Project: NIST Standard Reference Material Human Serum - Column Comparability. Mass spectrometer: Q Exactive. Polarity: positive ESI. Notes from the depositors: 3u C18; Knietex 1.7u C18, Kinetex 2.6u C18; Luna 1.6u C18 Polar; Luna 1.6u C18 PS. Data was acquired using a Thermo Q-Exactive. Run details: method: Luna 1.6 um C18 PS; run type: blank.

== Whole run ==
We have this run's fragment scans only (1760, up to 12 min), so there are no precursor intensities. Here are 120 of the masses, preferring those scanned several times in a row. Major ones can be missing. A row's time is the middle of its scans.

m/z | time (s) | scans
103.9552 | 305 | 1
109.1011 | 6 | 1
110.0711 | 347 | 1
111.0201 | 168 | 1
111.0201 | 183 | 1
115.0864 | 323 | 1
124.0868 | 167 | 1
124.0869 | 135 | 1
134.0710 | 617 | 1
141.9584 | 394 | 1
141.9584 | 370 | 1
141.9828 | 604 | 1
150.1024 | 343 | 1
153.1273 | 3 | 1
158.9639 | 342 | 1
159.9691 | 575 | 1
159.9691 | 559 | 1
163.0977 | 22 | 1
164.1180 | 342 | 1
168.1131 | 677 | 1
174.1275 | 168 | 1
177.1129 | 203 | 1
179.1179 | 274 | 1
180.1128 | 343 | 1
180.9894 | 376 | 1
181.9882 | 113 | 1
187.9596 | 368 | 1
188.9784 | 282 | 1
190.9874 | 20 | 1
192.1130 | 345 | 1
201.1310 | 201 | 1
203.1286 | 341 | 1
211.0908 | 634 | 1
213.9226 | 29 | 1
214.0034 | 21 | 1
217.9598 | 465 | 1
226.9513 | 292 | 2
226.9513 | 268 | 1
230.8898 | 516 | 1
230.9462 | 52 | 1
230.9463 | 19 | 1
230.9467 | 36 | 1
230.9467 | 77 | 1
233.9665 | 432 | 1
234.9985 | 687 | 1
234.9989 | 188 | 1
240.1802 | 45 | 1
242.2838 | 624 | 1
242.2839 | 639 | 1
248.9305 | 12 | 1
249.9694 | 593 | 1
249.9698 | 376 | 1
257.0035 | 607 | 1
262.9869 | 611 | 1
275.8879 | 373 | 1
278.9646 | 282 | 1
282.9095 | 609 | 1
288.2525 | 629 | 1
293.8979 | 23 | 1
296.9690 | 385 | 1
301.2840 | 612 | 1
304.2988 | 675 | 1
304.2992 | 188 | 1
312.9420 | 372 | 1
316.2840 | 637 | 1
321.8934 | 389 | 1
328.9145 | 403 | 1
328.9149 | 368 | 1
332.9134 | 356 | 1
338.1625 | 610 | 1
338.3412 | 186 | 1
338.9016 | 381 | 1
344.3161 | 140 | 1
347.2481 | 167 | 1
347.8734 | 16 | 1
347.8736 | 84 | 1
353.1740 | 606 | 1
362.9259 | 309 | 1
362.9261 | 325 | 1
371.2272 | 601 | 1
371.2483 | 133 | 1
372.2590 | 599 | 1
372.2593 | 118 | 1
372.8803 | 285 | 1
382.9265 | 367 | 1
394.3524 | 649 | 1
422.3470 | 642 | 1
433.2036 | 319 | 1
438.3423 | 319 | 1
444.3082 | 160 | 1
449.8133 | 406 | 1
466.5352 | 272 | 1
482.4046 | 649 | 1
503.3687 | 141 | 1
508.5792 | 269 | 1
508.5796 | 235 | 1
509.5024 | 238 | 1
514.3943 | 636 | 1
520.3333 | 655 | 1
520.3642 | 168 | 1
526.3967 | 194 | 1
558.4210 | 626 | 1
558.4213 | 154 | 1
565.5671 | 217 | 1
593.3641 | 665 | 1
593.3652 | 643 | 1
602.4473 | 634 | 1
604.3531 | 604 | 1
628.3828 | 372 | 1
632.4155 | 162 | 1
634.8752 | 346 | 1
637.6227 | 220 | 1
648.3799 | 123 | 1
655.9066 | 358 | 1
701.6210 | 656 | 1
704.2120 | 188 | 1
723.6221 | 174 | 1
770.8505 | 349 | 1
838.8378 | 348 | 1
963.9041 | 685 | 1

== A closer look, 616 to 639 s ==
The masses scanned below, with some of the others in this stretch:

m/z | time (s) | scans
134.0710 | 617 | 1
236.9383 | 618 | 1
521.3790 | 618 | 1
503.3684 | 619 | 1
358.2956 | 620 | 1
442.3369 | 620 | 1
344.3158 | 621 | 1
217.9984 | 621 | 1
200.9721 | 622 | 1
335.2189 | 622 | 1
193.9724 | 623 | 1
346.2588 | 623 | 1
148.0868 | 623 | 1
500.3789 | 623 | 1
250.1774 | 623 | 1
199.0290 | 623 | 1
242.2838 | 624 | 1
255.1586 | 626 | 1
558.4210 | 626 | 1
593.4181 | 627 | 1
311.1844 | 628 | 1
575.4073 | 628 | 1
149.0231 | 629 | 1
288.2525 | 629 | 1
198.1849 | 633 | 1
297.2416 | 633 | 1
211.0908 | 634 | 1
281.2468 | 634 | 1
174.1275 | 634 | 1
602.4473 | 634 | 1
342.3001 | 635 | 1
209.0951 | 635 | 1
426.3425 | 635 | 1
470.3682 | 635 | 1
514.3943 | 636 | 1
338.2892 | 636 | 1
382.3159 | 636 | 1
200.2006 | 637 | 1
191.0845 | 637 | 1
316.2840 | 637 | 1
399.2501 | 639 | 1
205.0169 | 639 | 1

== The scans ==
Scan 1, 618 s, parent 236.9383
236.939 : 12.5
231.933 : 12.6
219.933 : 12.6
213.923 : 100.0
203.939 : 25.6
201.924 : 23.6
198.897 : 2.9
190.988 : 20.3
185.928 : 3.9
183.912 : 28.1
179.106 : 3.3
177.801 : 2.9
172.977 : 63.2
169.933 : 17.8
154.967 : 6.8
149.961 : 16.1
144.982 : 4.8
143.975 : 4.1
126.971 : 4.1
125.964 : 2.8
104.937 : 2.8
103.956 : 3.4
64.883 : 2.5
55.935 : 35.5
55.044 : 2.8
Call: Likely inorganic or metal-containing ion.

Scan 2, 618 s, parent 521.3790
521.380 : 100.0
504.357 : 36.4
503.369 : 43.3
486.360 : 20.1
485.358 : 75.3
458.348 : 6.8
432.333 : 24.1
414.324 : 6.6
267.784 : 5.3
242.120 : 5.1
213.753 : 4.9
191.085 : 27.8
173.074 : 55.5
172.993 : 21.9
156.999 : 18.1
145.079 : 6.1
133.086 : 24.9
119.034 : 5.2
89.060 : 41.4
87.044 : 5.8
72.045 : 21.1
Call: Losses from the precursor: H2O to 503.369, 2 H2O to 485.358. No confident formula. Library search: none.

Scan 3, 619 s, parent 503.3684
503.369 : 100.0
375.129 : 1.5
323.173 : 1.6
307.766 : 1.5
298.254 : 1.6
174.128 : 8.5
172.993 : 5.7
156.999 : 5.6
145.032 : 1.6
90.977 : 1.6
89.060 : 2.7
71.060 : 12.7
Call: No confident formula. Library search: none.

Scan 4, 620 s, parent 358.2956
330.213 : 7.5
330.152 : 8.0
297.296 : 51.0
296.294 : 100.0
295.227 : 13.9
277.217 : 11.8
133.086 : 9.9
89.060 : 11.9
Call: No confident formula. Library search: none.

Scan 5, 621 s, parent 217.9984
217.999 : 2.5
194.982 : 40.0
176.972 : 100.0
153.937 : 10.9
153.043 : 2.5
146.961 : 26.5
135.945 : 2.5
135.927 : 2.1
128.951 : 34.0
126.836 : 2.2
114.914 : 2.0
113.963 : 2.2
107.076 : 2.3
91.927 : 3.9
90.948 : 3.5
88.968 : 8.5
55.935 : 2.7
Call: Likely inorganic or metal-containing ion.

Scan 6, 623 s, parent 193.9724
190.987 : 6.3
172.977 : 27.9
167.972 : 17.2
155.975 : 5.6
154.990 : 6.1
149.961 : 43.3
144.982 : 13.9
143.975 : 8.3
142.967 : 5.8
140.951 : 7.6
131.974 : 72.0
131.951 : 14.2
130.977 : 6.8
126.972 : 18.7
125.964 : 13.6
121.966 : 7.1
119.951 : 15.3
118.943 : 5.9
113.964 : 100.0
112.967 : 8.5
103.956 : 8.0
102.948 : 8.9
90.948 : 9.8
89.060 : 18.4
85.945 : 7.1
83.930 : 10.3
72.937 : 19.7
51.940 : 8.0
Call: Likely inorganic or metal-containing ion.

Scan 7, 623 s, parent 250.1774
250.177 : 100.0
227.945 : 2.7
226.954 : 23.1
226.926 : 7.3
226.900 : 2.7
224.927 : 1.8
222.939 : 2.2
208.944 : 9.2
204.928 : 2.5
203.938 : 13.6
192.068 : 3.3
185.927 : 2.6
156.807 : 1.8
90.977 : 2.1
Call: Likely inorganic or metal-containing ion.

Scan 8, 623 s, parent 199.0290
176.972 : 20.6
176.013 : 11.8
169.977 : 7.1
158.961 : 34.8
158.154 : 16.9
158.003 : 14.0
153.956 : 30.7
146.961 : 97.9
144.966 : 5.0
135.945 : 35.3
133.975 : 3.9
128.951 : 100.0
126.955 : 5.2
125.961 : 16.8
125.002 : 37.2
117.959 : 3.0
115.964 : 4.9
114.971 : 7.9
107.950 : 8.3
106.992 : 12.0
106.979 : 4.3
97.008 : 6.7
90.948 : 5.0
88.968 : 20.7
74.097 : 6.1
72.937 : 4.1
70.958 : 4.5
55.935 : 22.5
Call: Likely inorganic or metal-containing ion.

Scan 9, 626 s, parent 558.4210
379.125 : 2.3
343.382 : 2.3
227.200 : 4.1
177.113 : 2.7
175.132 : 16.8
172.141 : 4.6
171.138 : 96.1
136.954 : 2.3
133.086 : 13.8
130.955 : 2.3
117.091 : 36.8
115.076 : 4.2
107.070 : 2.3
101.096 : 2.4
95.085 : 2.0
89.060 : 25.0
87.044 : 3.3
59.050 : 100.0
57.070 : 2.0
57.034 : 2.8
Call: Tentatively PPG (9), CC(O)COC(C)COC(C)COC(C)COC(C)COC(C)COC(C)COC(C)COC(C)CO (C27H56O10, [M+NH4]+). Likely class: Organooxygen compounds.
Chance of each structure for C27H56O10 [M+NH4]+:
  PPG (9), CC(O)COC(C)COC(C)COC(C)COC(C)COC(C)COC(C)COC(C)COC(C)CO, p=63%
  something else, p=37%
Peaks:
  227.200 C14H27O2+
  175.132 C9H19O3+
  171.138 C10H19O2+
  133.086 C6H13O3+
  117.091 C6H13O2+
  115.076 C6H11O2+
  89.060 C4H9O2+
  59.050 C3H7O+

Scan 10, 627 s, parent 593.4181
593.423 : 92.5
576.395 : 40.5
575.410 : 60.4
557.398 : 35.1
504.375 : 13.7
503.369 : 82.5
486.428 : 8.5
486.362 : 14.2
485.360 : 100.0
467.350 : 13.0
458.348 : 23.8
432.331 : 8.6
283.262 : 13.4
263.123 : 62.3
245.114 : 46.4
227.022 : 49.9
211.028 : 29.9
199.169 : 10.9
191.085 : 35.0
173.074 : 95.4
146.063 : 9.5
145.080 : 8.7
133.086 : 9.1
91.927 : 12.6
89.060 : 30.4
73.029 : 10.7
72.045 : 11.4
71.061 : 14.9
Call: Losses from the precursor: H2O to 575.410, 2 H2O to 557.398. Formula candidates: C30H61N2O7S+, score 0.62. If C30H61N2O7S+: fragments: 576.395 C30H58NO7S+, 575.410 C30H59N2O6S+, 557.398 C30H57N2O5S+, 485.360 C26H49N2O6+, 467.350 C23H51N2O5S+, 458.348 C25H48NO6+, 283.262 C18H35O2+, 263.123 C10H19N2O6+, 245.114 C10H17N2O5+, 227.022 C6H11O7S+, 211.028 C6H11O6S+, 199.169 C12H23O2+, 173.074 C7H13N2OS+, 146.063 C6H12NOS+, 145.080 C6H13N2S+, 73.029 C3H5O2+, 72.045 C3H6NO+, 71.061 C3H7N2+. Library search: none.

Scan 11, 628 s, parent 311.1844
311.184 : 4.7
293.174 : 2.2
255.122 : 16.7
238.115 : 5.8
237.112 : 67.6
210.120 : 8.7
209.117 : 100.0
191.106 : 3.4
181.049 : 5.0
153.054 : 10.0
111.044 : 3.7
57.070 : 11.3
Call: C17H27O5+; most likely C17H26O5 as [M+H]+. No structure assigned.
Peaks:
  311.184 C17H27O5+ (precursor)
  255.122 C13H19O5+ loss of C4H8
  237.112 C13H17O4+ loss of C4H10O
  209.117 C12H17O3+
  181.049 C9H9O4+
  153.054 C8H9O3+
  57.070 C4H9+

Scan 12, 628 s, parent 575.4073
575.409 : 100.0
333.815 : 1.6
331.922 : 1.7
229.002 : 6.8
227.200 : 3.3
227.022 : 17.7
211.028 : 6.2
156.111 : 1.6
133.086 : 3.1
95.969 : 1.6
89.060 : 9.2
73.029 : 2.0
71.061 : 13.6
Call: No confident formula. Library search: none.

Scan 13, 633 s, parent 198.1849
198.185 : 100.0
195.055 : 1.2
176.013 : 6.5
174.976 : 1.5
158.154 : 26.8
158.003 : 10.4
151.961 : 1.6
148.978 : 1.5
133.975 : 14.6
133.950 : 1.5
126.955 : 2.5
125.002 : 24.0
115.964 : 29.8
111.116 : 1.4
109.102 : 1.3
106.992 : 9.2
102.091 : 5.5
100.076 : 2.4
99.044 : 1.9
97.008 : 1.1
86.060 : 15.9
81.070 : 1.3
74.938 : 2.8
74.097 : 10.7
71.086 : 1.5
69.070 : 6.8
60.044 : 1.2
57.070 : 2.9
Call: Ion formula probably C12H24NO+. A better scan would help confirm this.

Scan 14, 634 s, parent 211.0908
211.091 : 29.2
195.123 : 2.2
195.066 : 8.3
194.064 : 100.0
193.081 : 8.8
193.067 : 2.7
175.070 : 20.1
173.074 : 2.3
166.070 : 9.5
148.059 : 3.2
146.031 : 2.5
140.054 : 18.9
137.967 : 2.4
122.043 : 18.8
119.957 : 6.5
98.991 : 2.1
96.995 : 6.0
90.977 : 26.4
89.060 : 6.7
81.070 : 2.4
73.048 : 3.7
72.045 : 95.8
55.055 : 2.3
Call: Losses from the precursor: NH3 to 194.064, 2 H2O to 175.070. No confident formula. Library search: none.

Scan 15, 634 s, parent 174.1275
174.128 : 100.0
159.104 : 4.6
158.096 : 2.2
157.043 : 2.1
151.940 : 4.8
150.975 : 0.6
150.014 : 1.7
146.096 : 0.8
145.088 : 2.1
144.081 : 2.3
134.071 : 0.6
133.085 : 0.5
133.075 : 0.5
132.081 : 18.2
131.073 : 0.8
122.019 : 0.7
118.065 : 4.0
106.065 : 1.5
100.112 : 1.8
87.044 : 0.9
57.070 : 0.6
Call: [M+H]+ of C12H15N, probably 2,2,4-Trimethyl-1,2-dihydroquinoline, CC1=CC(C)(C)Nc2ccccc21.
Chance of each structure for C12H15N [M+H]+:
  2,2,4-Trimethyl-1,2-dihydroquinoline, CC1=CC(C)(C)Nc2ccccc21, p=88%
  something else, p=12%
Peaks:
  174.128 C12H16N+ (precursor)
  159.104 C11H13N+•
  158.096 C11H12N+ loss of CH4
  146.096 C10H12N+ loss of C2H4
  145.088 C10H11N+•
  144.081 C10H10N+ loss of C2H6
  132.081 C9H10N+ loss of C3H6
  118.065 C8H8N+ loss of C4H8
  106.065 C7H8N+ loss of C5H8

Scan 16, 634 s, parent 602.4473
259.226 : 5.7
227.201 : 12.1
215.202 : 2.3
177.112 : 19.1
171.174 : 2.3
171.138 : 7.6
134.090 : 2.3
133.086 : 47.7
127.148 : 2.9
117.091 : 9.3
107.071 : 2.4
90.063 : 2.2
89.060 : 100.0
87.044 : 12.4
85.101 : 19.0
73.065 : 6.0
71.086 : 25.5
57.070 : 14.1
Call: Tentatively CCCCCCCCCOCCOCCOCCOCCOCCOCCOCCOCCOCCOCCO (C29H60O11, [M+NH4]+).
Chance of each structure for C29H60O11 [M+NH4]+:
  CCCCCCCCCOCCOCCOCCOCCOCCOCCOCCOCCOCCOCCO, p=60%
  something else, p=40%
Peaks:
  259.226 C15H31O3+
  227.201 C14H27O2+
  177.112 C8H17O4+
  171.138 C10H19O2+
  133.086 C6H13O3+
  117.091 C6H13O2+
  89.060 C4H9O2+
  87.044 C4H7O2+
  85.101 C6H13+
  73.065 C4H9O+
  71.086 C5H11+
  57.070 C4H9+

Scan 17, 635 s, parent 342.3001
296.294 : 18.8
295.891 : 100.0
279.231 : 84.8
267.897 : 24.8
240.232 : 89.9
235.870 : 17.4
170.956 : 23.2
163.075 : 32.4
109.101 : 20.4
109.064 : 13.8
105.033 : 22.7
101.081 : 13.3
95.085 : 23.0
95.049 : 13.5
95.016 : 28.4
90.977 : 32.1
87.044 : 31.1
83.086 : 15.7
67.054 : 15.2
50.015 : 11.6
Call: Ion formula probably C20H40NO3+.
Peaks:
  296.294 C19H38NO+ loss of CH2O2
  279.231 C18H31O2+
  240.232 C15H30NO+
  109.101 C8H13+
  105.033 C7H5O+
  95.085 C7H11+
  95.049 C6H7O+
  87.044 C4H7O2+
  83.086 C6H11+
  67.054 C5H7+
  50.015 C4H2+•

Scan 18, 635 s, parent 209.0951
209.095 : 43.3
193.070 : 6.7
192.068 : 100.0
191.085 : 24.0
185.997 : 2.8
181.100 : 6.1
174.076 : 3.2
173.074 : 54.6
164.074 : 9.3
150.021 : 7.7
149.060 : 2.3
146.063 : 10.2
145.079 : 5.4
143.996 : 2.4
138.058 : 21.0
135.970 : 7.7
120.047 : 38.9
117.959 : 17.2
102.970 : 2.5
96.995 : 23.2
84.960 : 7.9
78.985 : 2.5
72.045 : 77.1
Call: Ion formula probably C7H17N2O3S+. This spectrum alone may not be enough to confirm it.
Peaks:
  209.095 C7H17N2O3S+ (precursor)
  192.068 C7H14NO3S+ loss of NH3
  191.085 C7H15N2O2S+ loss of H2O
  181.100 C6H17N2O2S+ loss of CO
  173.074 C7H13N2OS+ loss of 2 H2O
  164.074 C6H14NO2S+ loss of CH3NO
  150.021 C4H8NO3S+ loss of C3H9N
  146.063 C6H12NOS+ loss of CH5NO2
  145.079 C6H13N2S+ loss of CH2O2 + H2O
  138.058 C4H12NO2S+ loss of C3H5NO
  120.047 C4H10NOS+ loss of C3H7NO2
  96.995 CH5O3S+
  72.045 C3H6NO+

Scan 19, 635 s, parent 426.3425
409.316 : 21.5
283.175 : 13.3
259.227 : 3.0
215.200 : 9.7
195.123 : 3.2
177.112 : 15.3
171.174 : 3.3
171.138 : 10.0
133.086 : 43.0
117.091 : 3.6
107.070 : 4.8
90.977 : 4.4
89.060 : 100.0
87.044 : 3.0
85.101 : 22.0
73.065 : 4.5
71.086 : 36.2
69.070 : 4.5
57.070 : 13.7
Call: Tentatively CCCCCCCCCOCCOCCOCCOCCOCCOCCO or a related isomer (C21H44O7, [M+NH4]+).
Chance of each structure for C21H44O7 [M+NH4]+:
  CCCCCCCCCOCCOCCOCCOCCOCCOCCO, p=37%
  CC(C)CCCCCCOCCOCCOCCOCCOCCOCCO (in silico), p=4%
  something else, p=59%
Peaks:
  409.316 C21H45O7+ loss of NH3
  283.175 C12H27O7+
  215.200 C13H27O2+
  177.112 C8H17O4+
  171.138 C10H19O2+
  133.086 C6H13O3+
  107.070 C4H11O3+
  89.060 C4H9O2+
  85.101 C6H13+
  73.065 C4H9O+
  71.086 C5H11+
  69.070 C5H9+
  57.070 C4H9+

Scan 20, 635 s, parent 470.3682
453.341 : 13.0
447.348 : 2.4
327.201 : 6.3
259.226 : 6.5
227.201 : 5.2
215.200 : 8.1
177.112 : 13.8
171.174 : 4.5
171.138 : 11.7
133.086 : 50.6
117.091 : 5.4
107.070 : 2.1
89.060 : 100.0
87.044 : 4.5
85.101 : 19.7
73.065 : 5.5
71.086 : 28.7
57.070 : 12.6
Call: Tentatively CCCCCCCCCOCCOCCOCCOCCOCCOCCOCCO or a related isomer (C23H48O8, [M+NH4]+). Likely class: Organooxygen compounds.
Chance of each structure for C23H48O8 [M+NH4]+:
  CCCCCCCCCOCCOCCOCCOCCOCCOCCOCCO, p=31%
  CCC(C)CCCCCOCCOCCOCCOCCOCCOCCOCCO (in silico), p=3%
  CC(C)CCCCCCOCCOCCOCCOCCOCCOCCOCCO (in silico), p=3%
  something else, p=63%
Peaks:
  453.341 C23H49O8+ loss of NH3
  327.201 C14H31O8+
  227.201 C14H27O2+
  215.200 C13H27O2+
  177.112 C8H17O4+
  171.174 C11H23O+
  171.138 C10H19O2+
  133.086 C6H13O3+
  117.091 C6H13O2+
  89.060 C4H9O2+
  87.044 C4H7O2+
  85.101 C6H13+
  73.065 C4H9O+
  71.086 C5H11+
  57.070 C4H9+

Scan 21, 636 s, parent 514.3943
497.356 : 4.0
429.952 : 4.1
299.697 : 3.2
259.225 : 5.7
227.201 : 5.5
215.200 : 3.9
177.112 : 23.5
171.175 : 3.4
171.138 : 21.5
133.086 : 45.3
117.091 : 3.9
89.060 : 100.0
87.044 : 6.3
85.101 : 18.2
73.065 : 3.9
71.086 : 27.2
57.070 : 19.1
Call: Tentatively CCCCCCCCCOCCOCCOCCOCCOCCOCCOCCOCCO or a related isomer (C25H52O9, [M+NH4]+).
Chance of each structure for C25H52O9 [M+NH4]+:
  CCCCCCCCCOCCOCCOCCOCCOCCOCCOCCOCCO, p=28%
  CC(C)CCCCCCOCCOCCOCCOCCOCCOCCOCCOCCO (in silico), p=3%
  something else, p=69%
Peaks:
  227.201 C14H27O2+
  177.112 C8H17O4+
  171.138 C10H19O2+
  133.086 C6H13O3+
  89.060 C4H9O2+
  87.044 C4H7O2+
  85.101 C6H13+
  71.086 C5H11+
  57.070 C4H9+

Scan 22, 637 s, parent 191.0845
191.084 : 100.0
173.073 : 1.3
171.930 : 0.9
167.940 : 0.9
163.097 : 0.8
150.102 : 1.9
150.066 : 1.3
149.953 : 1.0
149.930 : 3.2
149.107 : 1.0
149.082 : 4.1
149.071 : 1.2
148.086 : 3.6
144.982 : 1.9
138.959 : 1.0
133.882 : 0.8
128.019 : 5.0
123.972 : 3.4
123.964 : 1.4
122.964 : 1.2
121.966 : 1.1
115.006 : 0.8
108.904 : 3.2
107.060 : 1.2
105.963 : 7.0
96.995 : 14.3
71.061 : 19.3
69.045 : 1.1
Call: No confident formula. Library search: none.

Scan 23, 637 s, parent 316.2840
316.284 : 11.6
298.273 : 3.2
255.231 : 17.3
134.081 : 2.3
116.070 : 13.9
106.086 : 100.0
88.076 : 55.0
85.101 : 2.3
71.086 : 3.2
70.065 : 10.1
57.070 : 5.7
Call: C18H38NO3+; most likely C18H37NO3 as [M+H]+. No structure assigned. Likely class: Fatty Acyls.
Peaks:
  316.284 C18H38NO3+ (precursor)
  255.231 C16H31O2+ loss of C2H7NO
  116.070 C5H10NO2+
  106.086 C4H12NO2+
  88.076 C4H10NO+
  70.065 C4H8N+
  57.070 C4H9+

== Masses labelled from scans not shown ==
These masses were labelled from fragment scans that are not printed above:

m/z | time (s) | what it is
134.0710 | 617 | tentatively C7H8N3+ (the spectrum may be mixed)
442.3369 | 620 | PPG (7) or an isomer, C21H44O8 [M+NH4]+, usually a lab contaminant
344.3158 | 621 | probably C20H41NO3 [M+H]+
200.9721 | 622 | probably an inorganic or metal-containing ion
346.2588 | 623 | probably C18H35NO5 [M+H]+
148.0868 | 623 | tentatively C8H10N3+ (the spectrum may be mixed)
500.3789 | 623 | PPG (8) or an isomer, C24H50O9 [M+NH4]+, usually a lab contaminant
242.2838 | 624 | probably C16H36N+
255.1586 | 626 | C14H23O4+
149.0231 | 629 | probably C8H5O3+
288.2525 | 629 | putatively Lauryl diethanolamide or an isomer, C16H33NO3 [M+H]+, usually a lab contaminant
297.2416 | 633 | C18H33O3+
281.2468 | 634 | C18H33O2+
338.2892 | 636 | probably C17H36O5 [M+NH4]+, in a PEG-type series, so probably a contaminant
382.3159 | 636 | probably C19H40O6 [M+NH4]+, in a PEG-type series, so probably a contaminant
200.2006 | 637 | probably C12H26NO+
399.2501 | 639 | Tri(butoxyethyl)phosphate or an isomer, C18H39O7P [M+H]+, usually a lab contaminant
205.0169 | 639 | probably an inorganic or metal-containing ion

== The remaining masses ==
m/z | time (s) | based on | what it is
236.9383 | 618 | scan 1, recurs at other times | probably an inorganic or metal-containing ion (perhaps background, or a peak's tail)
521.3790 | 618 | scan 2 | unknown
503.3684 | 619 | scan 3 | unknown
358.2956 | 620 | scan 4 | unknown
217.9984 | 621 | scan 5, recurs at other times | probably an inorganic or metal-containing ion (perhaps background, or a peak's tail)
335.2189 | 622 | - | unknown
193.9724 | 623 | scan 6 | probably an inorganic or metal-containing ion
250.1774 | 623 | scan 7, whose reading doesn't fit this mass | unknown
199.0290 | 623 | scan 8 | probably an inorganic or metal-containing ion
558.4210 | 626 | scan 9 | tentatively PPG (9), C27H56O10 [M+NH4]+, usually a lab contaminant
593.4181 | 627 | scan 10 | unknown
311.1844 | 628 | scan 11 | probably C17H26O5 [M+H]+
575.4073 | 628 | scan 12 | unknown
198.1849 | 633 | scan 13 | tentatively C12H24NO+
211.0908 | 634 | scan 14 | unknown
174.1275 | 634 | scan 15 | likely 2,2,4-Trimethyl-1,2-dihydroquinoline, C12H15N [M+H]+, usually a lab contaminant
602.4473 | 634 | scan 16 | tentatively CCCCCCCCCOCCOCCOCCOCCOCCOCCOCCOCCOCCOCCO, C29H60O11 [M+NH4]+, usually a lab contaminant
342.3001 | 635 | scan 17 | tentatively C20H40NO3+
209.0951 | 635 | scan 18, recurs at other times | tentatively C7H17N2O3S+ (perhaps background, or a peak's tail)
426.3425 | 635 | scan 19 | tentatively CCCCCCCCCOCCOCCOCCOCCOCCOCCO or an isomer, C21H44O7 [M+NH4]+, usually a lab contaminant
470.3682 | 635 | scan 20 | tentatively CCCCCCCCCOCCOCCOCCOCCOCCOCCOCCO or an isomer, C23H48O8 [M+NH4]+, usually a lab contaminant
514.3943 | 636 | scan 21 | tentatively CCCCCCCCCOCCOCCOCCOCCOCCOCCOCCOCCO or an isomer, C25H52O9 [M+NH4]+, usually a lab contaminant
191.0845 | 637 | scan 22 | unknown
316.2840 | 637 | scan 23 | probably C18H37NO3 [M+H]+